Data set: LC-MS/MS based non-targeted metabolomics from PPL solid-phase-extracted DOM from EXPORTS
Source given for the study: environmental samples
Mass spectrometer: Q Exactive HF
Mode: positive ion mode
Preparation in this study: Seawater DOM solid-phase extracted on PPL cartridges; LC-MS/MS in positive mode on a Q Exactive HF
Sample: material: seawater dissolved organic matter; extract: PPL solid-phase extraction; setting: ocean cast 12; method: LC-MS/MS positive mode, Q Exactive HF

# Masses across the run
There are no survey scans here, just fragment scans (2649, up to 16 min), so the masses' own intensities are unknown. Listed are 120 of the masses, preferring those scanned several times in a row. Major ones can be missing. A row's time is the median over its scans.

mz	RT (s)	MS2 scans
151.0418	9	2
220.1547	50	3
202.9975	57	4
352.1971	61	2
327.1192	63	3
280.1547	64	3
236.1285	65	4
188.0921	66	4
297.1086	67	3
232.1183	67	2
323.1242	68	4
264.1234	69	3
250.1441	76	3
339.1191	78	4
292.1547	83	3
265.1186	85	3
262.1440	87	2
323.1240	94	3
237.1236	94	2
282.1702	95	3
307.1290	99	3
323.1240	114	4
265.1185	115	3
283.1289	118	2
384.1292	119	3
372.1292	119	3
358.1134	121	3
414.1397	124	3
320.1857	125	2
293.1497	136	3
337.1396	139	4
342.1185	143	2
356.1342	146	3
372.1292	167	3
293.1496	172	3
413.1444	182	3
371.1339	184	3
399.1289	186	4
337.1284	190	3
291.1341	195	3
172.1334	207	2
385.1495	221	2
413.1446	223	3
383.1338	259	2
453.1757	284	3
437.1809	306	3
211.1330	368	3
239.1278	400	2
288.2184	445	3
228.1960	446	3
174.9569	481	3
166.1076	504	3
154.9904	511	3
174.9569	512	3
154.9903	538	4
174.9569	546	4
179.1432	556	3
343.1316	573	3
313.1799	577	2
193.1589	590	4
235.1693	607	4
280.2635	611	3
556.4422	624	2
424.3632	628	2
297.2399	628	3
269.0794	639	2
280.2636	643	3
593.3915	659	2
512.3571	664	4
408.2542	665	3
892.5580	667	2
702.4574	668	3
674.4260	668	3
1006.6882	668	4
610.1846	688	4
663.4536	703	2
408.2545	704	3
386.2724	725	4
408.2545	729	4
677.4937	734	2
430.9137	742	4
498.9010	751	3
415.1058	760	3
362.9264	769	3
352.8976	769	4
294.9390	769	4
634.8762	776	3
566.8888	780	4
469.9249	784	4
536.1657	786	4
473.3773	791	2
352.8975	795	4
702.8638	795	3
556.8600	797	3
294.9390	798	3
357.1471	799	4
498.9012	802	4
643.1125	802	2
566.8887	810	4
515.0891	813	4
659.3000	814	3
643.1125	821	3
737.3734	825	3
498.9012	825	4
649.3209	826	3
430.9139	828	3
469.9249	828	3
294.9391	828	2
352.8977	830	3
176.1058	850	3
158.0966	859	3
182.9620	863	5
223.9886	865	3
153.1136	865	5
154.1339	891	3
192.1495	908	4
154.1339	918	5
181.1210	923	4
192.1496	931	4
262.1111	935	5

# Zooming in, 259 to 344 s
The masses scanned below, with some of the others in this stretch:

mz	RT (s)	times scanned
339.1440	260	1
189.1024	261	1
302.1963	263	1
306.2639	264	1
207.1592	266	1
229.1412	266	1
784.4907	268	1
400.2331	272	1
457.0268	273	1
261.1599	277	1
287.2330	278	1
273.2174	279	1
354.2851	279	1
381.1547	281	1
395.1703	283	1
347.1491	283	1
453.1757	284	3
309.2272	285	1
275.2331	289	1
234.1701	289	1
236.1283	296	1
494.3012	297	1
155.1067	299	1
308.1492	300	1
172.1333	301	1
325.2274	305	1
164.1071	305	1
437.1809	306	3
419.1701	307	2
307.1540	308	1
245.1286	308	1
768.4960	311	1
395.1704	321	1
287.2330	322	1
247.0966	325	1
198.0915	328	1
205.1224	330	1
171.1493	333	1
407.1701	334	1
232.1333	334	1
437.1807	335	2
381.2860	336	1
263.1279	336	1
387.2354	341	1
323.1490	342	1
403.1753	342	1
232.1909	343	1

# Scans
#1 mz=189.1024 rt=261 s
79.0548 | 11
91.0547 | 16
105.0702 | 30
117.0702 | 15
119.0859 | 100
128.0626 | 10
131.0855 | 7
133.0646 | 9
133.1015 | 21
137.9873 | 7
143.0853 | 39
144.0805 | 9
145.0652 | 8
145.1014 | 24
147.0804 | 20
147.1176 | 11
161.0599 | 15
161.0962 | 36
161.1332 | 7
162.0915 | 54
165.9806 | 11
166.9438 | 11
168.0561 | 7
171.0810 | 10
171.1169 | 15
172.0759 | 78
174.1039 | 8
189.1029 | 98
Ion formula C11H13N2O+; adduct and structure open.

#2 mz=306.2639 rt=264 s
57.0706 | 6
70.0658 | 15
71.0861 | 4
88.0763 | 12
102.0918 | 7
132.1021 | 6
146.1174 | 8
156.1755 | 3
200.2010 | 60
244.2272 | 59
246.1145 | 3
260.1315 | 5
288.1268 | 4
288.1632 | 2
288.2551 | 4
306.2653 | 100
[M+H]+ of C16H35NO4; best candidate, uncertain: 2-[2-[2-(2-hydroxyethoxy)ethyl-octylamino]ethoxy]ethanol, CCCCCCCCN(CCOCCO)CCOCCO.
Possible structures for C16H35NO4 [M+H]+ (probability):
57% 2-[2-[2-(2-hydroxyethoxy)ethyl-octylamino]ethoxy]ethanol, CCCCCCCCN(CCOCCO)CCOCCO
43% other

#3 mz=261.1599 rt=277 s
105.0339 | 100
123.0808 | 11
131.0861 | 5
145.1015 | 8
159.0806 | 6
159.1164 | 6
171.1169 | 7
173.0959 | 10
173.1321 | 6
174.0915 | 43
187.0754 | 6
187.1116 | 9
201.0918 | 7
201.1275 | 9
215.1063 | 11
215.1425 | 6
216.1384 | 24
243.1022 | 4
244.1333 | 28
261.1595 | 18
Likely formula C15H20N2O2 ([M+H]+, ion C15H21N2O2+).

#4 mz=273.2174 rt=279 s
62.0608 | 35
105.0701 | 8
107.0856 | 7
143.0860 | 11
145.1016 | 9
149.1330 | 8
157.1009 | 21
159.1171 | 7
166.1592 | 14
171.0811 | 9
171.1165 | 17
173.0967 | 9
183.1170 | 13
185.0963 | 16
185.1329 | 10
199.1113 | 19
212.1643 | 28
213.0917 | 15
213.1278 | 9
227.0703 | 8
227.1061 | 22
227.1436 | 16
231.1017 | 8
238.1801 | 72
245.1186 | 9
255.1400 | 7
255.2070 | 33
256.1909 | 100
Likely formula C14H28N2O3 ([M+H]+, ion C14H29N2O3+).
Possible structures for C14H28N2O3 [M+H]+ (probability):
29% N'-(2-hydroxyethyl)dodecanediamide, NC(=O)CCCCCCCCCCC(=O)NCCO
71% other

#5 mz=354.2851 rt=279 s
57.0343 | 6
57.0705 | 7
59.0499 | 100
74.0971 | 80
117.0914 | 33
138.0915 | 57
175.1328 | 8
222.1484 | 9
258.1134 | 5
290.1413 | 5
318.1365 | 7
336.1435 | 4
Ion formula C17H40NO6+; adduct and structure open. Class: Organooxygen compounds.

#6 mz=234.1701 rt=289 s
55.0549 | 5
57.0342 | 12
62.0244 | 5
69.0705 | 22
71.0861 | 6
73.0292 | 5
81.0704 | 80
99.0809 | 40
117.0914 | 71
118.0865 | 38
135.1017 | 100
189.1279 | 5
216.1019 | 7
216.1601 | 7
Ion formula C11H24NO4+; adduct and structure open. Class: Carboxylic acids and derivatives.

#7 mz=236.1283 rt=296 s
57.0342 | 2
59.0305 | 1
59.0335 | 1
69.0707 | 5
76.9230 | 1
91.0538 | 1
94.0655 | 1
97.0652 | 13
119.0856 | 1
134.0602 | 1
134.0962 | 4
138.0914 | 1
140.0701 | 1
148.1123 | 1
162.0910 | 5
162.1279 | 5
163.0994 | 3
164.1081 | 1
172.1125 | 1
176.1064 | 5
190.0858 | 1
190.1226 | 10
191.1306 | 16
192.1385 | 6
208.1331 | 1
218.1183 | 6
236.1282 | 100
Ion formula C13H18NO3+; adduct and structure open.

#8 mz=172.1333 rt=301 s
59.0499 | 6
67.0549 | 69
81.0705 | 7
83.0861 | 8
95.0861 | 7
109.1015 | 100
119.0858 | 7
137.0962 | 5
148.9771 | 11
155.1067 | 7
Likely formula C9H14O2 ([M+NH4]+, ion C9H18NO2+).

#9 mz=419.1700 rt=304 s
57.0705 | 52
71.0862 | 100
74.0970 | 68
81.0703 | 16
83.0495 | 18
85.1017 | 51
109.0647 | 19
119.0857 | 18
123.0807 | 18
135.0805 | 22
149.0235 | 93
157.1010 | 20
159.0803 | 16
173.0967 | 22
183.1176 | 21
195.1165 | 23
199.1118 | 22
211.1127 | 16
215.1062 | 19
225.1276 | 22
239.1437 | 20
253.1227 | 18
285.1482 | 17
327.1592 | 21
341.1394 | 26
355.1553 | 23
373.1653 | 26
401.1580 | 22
Ion formula C22H27O8+; adduct and structure open.

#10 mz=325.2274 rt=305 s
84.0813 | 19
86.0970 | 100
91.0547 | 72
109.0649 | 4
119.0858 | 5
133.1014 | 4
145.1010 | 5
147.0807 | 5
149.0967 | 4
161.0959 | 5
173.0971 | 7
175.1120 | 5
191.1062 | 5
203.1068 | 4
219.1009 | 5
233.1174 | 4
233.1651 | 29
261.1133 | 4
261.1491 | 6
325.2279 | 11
Likely Denatonium, CC[N+](CC)(CC(=O)Nc1c(C)cccc1C)Cc1ccccc1 or a close isomer (C21H29N2O, [M]+).
Possible structures for C21H29N2O [M]+ (probability):
44% Denatonium, CC[N+](CC)(CC(=O)Nc1c(C)cccc1C)Cc1ccccc1
56% other

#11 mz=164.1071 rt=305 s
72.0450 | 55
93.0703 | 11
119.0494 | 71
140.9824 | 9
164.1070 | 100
Likely formula C10H13NO ([M+H]+, ion C10H14NO+).
Possible structures for C10H13NO [M+H]+ (probability):
9% N,N,4-trimethylbenzamide, Cc1ccc(C(=O)N(C)C)cc1
8% n,n,3-trimethylbenzamide, Cc1cccc(C(=O)N(C)C)c1
4% N,N-dimethylcyclohepta-2,4,6-triene-1-carboxamide, CN(C)C(=O)C1C=CC=CC=C1
79% other

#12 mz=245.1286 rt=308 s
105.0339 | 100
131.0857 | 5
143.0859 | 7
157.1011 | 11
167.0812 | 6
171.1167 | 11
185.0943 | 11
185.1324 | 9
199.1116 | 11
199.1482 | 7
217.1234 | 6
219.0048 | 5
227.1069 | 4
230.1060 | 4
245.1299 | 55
Likely formula C14H16N2O2 ([M+H]+, ion C14H17N2O2+).

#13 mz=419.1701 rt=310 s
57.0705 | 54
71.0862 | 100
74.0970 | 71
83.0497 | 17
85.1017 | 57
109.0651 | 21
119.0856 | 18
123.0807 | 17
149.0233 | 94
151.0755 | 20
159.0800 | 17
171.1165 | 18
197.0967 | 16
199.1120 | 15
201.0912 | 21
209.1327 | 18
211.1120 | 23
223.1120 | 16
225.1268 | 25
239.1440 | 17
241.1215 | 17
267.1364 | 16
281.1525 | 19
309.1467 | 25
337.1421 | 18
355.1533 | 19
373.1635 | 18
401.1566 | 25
Ion formula C22H27O8+; adduct and structure open.

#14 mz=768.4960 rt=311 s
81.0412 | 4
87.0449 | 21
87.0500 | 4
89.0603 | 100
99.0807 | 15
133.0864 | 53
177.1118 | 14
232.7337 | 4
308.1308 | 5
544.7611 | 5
Likely formula C34H70O17 ([M+NH4]+, ion C34H74NO17+). Class: Organooxygen compounds.
Possible structures for C34H70O17 [M+NH4]+ (probability):
7% CCC(CO)(COCCOCCOCCOCCOCCOCCOCCO)COCCOCCOCCOCCOCCOCCOCCO (in silico)
4% CCC(COCCOCCOCCOCCO)(COCCOCCOCCOCCOCCO)COCCOCCOCCOCCOCCO (in silico)
89% other

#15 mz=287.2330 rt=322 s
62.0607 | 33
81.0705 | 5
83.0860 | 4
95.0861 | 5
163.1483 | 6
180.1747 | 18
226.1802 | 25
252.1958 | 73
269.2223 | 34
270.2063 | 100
Likely formula C15H30N2O3 ([M+H]+, ion C15H31N2O3+).
Possible structures for C15H30N2O3 [M+H]+ (probability):
13% NC(=O)CCCCCCCCCCCC(=O)NCCO (in silico)
87% other

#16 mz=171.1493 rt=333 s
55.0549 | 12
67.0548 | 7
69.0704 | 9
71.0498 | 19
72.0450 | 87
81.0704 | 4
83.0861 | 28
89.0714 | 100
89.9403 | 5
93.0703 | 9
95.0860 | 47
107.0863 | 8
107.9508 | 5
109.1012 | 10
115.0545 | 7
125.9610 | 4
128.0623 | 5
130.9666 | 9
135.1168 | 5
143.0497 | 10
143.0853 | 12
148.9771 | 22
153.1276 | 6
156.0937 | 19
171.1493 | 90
Likely formula C9H18N2O ([M+H]+, ion C9H19N2O+).

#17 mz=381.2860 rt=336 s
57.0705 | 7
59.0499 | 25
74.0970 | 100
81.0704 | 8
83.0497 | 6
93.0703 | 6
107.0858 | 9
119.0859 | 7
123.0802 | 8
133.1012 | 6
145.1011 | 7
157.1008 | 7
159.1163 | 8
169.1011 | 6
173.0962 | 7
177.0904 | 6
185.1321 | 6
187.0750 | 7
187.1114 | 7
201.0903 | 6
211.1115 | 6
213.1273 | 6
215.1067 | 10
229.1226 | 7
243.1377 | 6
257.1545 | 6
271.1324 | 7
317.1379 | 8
By mass alone: 119.0859 C9H11+, 107.0858 C8H11+, 81.0704 C6H9+, 74.0970 C4H12N+, 57.0705 C4H9+. Ranked ion formulas (unconfirmed): C20H37N4O3+ 0.14.

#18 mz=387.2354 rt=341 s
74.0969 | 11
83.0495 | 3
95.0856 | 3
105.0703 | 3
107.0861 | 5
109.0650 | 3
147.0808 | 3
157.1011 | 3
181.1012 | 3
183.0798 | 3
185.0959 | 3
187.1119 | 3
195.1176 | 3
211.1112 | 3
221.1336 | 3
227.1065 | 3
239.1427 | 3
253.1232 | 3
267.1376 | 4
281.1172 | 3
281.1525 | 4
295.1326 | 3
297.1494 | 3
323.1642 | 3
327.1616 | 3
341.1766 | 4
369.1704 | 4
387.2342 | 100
By mass alone: 109.0650 C7H9O+, 107.0861 C8H11+, 105.0703 C8H9+, 95.0856 C7H11+, 74.0969 C4H12N+.

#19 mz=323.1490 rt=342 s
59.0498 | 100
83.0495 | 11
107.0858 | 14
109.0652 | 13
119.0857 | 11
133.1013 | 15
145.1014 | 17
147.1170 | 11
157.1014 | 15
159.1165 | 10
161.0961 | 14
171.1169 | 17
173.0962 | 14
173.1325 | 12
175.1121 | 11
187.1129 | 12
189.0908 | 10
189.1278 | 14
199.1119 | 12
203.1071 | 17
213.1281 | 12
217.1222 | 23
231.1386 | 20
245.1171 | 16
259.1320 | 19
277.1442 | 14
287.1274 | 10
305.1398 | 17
Likely formula C17H22O6 ([M+H]+, ion C17H23O6+).

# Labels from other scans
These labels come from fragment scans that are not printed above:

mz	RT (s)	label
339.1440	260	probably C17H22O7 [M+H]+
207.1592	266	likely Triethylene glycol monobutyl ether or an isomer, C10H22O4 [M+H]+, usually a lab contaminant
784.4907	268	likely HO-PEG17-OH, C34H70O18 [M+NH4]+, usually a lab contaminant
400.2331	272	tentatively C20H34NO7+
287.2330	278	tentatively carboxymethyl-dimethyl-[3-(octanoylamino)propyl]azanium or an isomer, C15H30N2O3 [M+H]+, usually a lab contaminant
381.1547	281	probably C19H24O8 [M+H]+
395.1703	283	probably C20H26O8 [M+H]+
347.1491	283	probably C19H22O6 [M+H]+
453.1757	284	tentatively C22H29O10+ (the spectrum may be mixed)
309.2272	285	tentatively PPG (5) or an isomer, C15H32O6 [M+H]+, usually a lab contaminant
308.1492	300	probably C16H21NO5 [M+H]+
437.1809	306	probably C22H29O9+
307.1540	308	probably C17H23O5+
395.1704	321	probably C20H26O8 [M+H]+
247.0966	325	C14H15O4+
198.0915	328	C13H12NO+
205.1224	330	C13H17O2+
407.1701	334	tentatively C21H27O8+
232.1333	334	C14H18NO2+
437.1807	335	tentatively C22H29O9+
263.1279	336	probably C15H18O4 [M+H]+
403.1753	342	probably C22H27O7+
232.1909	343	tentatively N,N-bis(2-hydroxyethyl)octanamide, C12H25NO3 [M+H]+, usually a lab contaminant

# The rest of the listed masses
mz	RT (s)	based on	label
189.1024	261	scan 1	C11H13N2O+
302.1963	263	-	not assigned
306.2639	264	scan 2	tentatively 2-[2-[2-(2-hydroxyethoxy)ethyl-octylamino]ethoxy]ethanol, C16H35NO4 [M+H]+, usually a lab contaminant
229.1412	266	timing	probably [M+Na]+ of the molecule that gives 207.1592 (likely Triethylene glycol monobutyl ether or an isomer), usually a lab contaminant
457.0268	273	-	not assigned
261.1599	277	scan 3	probably C15H20N2O2 [M+H]+
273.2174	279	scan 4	probably C14H28N2O3 [M+H]+
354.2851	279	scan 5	C17H40NO6+
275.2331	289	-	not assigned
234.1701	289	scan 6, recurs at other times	C11H24NO4+ (perhaps background, or a peak's tail)
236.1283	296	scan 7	C13H18NO3+
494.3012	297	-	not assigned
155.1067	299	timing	probably [M+H]+ of the molecule that gives 172.1333 (C9H14O2)
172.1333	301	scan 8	probably C9H14O2 [M+NH4]+
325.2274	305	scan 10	likely Denatonium or an isomer, C21H29N2O [M]+, usually a lab contaminant
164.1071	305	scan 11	probably C10H13NO [M+H]+
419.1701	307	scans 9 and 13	C22H27O8+
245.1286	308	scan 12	probably C14H16N2O2 [M+H]+
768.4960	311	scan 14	probably C34H70O17 [M+NH4]+
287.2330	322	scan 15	probably C15H30N2O3 [M+H]+
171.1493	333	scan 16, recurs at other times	probably C9H18N2O [M+H]+ (perhaps background, or a peak's tail)
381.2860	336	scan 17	not assigned
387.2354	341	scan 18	not assigned
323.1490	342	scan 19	probably C17H22O6 [M+H]+

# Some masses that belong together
- At 266 s, 2 masses probably come from one molecule, likely Triethylene glycol monobutyl ether or an isomer (C10H22O4), usually a lab contaminant: 207.1592 [M+H]+ and 229.1412 [M+Na]+.
- At 301 s, 2 masses probably come from one molecule, C9H14O2: 172.1333 [M+NH4]+ and 155.1067 [M+H]+.